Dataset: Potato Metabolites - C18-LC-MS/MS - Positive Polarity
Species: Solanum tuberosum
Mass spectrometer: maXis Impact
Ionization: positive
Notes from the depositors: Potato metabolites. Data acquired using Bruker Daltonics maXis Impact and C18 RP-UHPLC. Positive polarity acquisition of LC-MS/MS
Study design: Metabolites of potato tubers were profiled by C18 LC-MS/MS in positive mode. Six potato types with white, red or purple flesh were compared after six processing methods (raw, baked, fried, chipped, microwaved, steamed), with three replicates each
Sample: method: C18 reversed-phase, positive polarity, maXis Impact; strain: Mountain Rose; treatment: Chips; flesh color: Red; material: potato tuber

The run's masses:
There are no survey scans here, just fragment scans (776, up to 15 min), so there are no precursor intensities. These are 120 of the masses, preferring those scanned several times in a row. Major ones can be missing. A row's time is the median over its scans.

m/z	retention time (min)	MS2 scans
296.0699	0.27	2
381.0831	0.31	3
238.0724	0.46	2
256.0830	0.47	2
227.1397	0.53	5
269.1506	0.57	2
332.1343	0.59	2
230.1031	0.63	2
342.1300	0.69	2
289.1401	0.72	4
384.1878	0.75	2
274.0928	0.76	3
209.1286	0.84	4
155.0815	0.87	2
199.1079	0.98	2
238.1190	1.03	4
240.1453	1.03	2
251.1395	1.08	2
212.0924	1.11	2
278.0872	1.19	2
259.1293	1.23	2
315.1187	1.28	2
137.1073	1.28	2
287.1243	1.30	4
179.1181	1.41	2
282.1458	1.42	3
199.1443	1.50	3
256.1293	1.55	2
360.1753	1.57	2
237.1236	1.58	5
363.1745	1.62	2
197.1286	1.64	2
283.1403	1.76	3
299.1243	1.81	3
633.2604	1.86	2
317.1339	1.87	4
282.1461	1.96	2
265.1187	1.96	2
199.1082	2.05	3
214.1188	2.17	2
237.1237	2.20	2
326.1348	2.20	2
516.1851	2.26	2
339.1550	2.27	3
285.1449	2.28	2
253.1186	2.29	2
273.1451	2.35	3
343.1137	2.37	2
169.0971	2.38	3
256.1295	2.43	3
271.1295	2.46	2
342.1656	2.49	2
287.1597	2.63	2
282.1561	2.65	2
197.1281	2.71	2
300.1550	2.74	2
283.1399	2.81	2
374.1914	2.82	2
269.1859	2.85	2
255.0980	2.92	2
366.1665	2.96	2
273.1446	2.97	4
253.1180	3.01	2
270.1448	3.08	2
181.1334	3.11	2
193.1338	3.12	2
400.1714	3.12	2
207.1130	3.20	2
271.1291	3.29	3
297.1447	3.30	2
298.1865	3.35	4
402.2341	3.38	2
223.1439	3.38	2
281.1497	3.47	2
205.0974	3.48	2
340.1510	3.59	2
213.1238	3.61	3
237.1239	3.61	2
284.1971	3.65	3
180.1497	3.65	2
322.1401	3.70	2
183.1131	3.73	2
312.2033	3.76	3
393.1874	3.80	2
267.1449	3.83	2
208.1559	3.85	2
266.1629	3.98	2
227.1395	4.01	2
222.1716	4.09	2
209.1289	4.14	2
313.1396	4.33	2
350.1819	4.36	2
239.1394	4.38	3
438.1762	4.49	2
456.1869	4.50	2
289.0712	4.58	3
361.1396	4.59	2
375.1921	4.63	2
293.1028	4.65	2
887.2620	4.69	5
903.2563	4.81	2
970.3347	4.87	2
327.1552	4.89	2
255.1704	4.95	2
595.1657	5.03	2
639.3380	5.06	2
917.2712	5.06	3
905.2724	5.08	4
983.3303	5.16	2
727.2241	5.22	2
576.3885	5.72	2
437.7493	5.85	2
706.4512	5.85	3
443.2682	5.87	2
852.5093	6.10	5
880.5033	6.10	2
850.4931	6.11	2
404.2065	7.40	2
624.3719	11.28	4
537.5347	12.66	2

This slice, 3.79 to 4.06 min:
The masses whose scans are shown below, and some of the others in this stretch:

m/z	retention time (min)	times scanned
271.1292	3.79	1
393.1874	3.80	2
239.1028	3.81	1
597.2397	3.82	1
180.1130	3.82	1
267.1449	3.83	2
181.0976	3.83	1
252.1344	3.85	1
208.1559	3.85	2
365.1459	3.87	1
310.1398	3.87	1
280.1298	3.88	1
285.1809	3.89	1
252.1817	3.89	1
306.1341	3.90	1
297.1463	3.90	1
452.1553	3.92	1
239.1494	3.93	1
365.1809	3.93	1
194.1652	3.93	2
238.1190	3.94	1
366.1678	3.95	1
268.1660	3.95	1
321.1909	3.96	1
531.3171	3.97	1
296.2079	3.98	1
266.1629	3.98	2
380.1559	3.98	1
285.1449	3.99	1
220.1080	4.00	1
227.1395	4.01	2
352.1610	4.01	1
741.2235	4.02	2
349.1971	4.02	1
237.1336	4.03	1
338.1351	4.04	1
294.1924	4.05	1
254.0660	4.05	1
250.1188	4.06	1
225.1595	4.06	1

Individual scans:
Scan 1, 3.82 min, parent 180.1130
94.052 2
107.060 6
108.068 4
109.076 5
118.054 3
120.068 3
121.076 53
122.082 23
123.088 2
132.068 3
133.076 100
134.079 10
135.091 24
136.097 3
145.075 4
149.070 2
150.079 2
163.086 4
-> Fragments: 133.076 C8H9N2+, 121.076 C7H9N2+, 109.076 C6H9N2+, 107.060 C6H7N2+. Ion formula C9H14N3O+; adduct and structure open.

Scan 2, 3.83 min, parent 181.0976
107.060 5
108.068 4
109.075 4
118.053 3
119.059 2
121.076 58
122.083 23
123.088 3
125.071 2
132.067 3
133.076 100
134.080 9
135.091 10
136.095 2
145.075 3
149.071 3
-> Fragment formulas: 133.076 C8H9N2+, 121.076 C7H9N2+, 109.075 C6H9N2+, 107.060 C6H7N2+. Ion formula C9H13N2O2+; adduct and structure open.

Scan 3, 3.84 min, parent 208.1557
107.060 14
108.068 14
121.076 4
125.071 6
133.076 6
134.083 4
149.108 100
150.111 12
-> Assigned product ions: 149.108 C9H13N2+, 107.060 C6H7N2+. Likely formula C10H17N5 ([M+H]+, ion C10H18N5+).

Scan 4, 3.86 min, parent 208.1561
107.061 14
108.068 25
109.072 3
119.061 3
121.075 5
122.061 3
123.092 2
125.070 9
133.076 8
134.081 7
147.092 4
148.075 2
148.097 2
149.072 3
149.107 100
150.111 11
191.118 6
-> Fragment formulas: 149.107 C9H13N2+, 133.076 C8H9N2+, 107.061 C6H7N2+. Likely formula C10H17N5 ([M+H]+, ion C10H18N5+).

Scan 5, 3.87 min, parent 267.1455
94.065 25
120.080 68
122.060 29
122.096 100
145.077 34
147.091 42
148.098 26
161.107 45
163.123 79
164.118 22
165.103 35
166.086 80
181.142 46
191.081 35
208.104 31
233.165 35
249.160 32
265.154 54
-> Likely formula C12H18N4O3 ([M+H]+, ion C12H19N4O3+). A better scan would help confirm this.

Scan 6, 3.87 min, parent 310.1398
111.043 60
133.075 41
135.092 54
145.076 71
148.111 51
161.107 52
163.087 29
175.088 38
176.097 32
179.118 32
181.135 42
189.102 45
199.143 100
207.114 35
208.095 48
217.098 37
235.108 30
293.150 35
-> Likely formula C14H19N3O5 ([M+H]+, ion C14H20N3O5+).
Structure candidates for C14H19N3O5 [M+H]+, most likely first:
  CCc1nc(CCC(=O)NCC(=O)O)cnc1CCC(=O)O (in silico) (8%)
  CCc1nc(CCC(=O)O)cnc1CCC(=O)NCC(=O)O (in silico) (7%)
  not listed (85%)

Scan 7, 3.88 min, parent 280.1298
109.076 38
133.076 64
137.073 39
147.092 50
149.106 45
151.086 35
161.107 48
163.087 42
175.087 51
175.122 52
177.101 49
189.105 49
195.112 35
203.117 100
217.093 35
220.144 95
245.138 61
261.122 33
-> Ion formula probably C13H18N3O4+. This ion alone may not settle the call.

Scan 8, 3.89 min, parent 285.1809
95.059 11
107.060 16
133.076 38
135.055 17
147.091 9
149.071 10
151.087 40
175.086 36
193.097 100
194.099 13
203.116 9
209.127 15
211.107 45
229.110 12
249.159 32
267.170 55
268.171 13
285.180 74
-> Assigned product ions: 267.170 C14H23N2O3+, 211.107 C10H15N2O3+. Ion formula probably C14H25N2O4+.

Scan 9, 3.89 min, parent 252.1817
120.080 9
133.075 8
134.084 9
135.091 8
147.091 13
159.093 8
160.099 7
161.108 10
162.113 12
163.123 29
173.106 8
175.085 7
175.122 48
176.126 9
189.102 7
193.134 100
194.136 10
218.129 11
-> Peaks explained: 193.134 C11H17N2O+, 175.122 C11H15N2+, 173.106 C11H13N2+, 163.123 C10H15N2+, 161.108 C10H13N2+, 120.080 C8H10N+. Likely formula C12H21N5O ([M+H]+, ion C12H22N5O+).

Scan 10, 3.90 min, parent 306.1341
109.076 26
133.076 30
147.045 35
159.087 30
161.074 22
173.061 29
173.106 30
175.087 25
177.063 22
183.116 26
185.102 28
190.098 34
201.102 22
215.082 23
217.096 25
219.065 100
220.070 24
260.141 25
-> Low-mass fragments fit 109.076 C6H9N2+.

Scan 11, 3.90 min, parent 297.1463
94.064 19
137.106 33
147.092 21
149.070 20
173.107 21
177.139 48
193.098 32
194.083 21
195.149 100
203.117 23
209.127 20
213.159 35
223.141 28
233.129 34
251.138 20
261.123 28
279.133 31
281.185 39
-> Precursor loses CH2O2 + H2O to 233.129.

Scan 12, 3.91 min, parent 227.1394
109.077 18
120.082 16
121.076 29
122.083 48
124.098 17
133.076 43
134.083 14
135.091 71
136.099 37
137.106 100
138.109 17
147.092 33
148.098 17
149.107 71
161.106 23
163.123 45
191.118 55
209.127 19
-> Fragments: 191.118 C11H15N2O+, 149.107 C9H13N2+, 137.106 C8H13N2+. Likely formula C11H18N2O3 ([M+H]+, ion C11H19N2O3+). Class: Diazines.

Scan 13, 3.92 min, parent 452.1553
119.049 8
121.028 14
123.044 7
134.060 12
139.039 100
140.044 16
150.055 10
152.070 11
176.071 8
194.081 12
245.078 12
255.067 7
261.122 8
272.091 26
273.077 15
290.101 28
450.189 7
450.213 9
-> Assigned ions: 290.101 C15H16NO5+, 272.091 C15H14NO4+, 139.039 C7H7O3+. Ion formula C21H26NO10+; adduct and structure open. Class: Flavonoids.

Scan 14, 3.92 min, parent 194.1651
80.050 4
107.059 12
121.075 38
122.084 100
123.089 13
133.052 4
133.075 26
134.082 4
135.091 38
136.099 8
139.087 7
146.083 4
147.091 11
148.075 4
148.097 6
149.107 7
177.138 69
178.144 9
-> Assigned product ions: 177.138 C11H17N2+, 149.107 C9H13N2+, 121.075 C7H9N2+. Likely formula C11H19N3 ([M+H]+, ion C11H20N3+). Class: Diazines.

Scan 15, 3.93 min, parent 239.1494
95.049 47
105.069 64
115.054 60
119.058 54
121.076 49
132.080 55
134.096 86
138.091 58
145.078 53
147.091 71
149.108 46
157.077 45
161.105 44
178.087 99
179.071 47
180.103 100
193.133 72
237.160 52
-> Ranked ion formulas (unconfirmed): C11H19N4O2+ 0.15. Low-mass fragments fit 134.096 C9H12N+, 121.076 C7H9N2+.

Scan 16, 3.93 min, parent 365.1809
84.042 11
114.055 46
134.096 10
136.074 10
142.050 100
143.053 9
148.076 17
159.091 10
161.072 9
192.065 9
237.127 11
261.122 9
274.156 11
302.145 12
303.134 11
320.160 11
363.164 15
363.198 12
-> Precursor loses CH3NO to 320.160. Low-mass fragments fit 159.091 C10H11N2+, 142.050 C6H8NO3+, 114.055 C5H8NO2+.

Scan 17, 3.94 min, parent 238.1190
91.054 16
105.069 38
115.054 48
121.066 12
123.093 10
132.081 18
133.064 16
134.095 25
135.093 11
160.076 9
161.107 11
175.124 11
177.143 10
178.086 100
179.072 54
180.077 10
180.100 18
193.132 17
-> Ranked ion formulas (unconfirmed): C11H16N3O3+ 0.38. Low-mass fragments fit 161.107 C10H13N2+, 132.081 C9H10N+, 121.066 C8H9O+, 115.054 C9H7+, 91.054 C7H7+. Commonly read as 91.054 (benzyl or tropylium), though other structures fit.

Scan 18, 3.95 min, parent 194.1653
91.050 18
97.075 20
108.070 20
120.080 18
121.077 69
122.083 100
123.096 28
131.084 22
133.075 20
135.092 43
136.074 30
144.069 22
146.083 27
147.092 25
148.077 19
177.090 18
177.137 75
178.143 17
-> Assigned ions: 121.077 C7H9N2+, 97.075 C5H9N2+. Likely formula C11H19N3 ([M+H]+, ion C11H20N3+). Some main peaks are unassigned, so the spectrum may be mixed.

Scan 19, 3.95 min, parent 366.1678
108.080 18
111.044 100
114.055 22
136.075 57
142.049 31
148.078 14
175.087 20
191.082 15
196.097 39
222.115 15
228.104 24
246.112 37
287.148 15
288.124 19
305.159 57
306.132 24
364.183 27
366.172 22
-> Low-mass fragments fit 142.049 C6H8NO3+, 114.055 C5H8NO2+.

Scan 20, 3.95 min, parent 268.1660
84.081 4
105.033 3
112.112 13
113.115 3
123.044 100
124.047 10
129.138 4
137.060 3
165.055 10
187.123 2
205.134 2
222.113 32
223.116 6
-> Assigned ions: 222.113 C12H16NO3+, 165.055 C9H9O3+, 123.044 C7H7O2+, 112.112 C7H14N+. Ion formula probably C13H22N3O3+.

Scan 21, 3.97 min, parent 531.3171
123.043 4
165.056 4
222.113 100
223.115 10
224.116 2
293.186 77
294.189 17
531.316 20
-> Fragment formulas: 293.186 C16H25N2O3+, 222.113 C12H16NO3+. [M+H]+ of C28H42N4O6, probably Kukoamine A, O=C(CCc1ccc(O)c(O)c1)NCCCNCCCCNCCCNC(=O)CCc1ccc(O)c(O)c1. Class: Phenols.
Structure candidates for C28H42N4O6 [M+H]+, most likely first:
  Kukoamine A, O=C(CCc1ccc(O)c(O)c1)NCCCNCCCCNCCCNC(=O)CCc1ccc(O)c(O)c1 (79%)
  Kukoamine B, NCCCN(CCCCNCCCNC(=O)CCc1ccc(O)c(O)c1)C(=O)CCc1ccc(O)c(O)c1 (14%)
  not listed (7%)

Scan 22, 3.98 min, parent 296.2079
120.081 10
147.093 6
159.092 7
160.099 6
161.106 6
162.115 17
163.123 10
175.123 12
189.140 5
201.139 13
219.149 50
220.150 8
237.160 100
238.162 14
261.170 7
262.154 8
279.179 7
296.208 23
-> Fragment formulas: 237.160 C13H21N2O2+, 219.149 C13H19N2O+, 201.139 C13H17N2+, 175.123 C11H15N2+, 163.123 C10H15N2+, 120.081 C8H10N+. Ion formula probably C14H26N5O2+.

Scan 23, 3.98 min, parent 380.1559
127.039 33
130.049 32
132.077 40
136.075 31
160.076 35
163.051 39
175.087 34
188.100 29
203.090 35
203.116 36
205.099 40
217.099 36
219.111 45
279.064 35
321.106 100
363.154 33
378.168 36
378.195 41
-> Ion formula probably C16H22N5O6+. A better scan would help confirm this.

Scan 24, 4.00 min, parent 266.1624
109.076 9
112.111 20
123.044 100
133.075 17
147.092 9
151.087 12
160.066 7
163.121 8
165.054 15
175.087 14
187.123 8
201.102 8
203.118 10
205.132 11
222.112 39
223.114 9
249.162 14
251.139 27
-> Low-mass fragments fit 112.111 C7H14N+, 109.076 C6H9N2+.

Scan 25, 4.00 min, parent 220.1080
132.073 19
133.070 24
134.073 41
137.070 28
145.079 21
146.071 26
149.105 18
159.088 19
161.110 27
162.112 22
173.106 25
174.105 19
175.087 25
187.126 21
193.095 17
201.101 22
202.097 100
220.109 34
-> Assigned product ions: 202.097 C11H12N3O+, 146.071 C8H8N3+, 137.070 C7H9N2O+. Likely formula C11H13N3O2 ([M+H]+, ion C11H14N3O2+).

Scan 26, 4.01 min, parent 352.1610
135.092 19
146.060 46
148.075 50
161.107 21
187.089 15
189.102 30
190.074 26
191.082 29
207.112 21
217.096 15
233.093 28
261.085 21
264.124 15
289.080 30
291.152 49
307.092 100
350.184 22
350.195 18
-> Ion formula probably C14H26NO9+. This spectrum alone may not be enough to confirm it.

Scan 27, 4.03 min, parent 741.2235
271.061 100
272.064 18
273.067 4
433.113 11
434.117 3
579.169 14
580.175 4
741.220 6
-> Assigned ions: 579.169 C27H31O14+, 433.113 C21H21O10+, 271.061 C15H11O5+. Ion formula C33H41O19+; adduct and structure open. Class: Flavonoids.
Structure candidates, most likely first:
  Pelargonidin 3-robinobioside-5-glucoside, CC1OC(OCC2OC(Oc3cc4c(OC5OC(CO)C(O)C(O)C5O)cc(O)cc4[o+]c3-c3ccc(O)cc3)C(O)C(O)C2O)C(O)C(O)C1O as [M]+ (15%)
  CC1OC(OC2C(Oc3cc(O)c4c(=O)cc(-c5ccc(OC6OC(CO)C(O)C(O)C6O)cc5)oc4c3)OC(CO)C(O)C2O)C(O)C(O)C1O as [M+H]+ (6%)
  CC1OC(OCC2OC(Oc3cc4c(O)cc(OC5OC(CO)C(O)C(O)C5O)cc4[o+]c3-c3ccc(O)cc3)C(O)C(O)C2O)C(O)C(O)C1O as [M]+ (3%)
  not listed (76%)

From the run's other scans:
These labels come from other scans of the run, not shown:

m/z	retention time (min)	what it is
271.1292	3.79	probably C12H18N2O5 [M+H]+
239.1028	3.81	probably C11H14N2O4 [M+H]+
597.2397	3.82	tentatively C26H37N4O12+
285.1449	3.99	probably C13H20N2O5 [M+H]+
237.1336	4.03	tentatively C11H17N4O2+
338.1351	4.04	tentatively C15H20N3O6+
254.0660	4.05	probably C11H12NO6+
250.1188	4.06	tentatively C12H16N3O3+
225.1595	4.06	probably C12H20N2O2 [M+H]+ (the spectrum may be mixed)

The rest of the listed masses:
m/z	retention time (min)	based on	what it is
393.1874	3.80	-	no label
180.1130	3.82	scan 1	C9H14N3O+
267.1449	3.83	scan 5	probably C12H18N4O3 [M+H]+
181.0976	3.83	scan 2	C9H13N2O2+
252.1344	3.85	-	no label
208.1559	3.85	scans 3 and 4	probably C10H17N5 [M+H]+
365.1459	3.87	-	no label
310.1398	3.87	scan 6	probably C14H19N3O5 [M+H]+
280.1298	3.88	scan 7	tentatively C13H18N3O4+
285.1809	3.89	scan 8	tentatively C14H25N2O4+
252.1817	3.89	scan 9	probably C12H21N5O [M+H]+
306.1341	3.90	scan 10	no label
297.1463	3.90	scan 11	no label
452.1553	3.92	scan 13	C21H26NO10+
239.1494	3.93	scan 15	no label
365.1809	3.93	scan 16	no label
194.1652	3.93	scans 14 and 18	probably C11H19N3 [M+H]+
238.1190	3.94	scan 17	no label
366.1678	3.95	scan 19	no label
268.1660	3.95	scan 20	tentatively C13H22N3O3+
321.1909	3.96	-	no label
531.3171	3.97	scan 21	likely Kukoamine A, C28H42N4O6 [M+H]+
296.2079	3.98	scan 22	tentatively C14H26N5O2+
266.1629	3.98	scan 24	no label
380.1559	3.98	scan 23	tentatively C16H22N5O6+
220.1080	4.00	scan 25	probably C11H13N3O2 [M+H]+
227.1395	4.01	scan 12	probably C11H18N2O3 [M+H]+
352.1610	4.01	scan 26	tentatively C14H26NO9+
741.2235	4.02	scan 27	C33H41O19+
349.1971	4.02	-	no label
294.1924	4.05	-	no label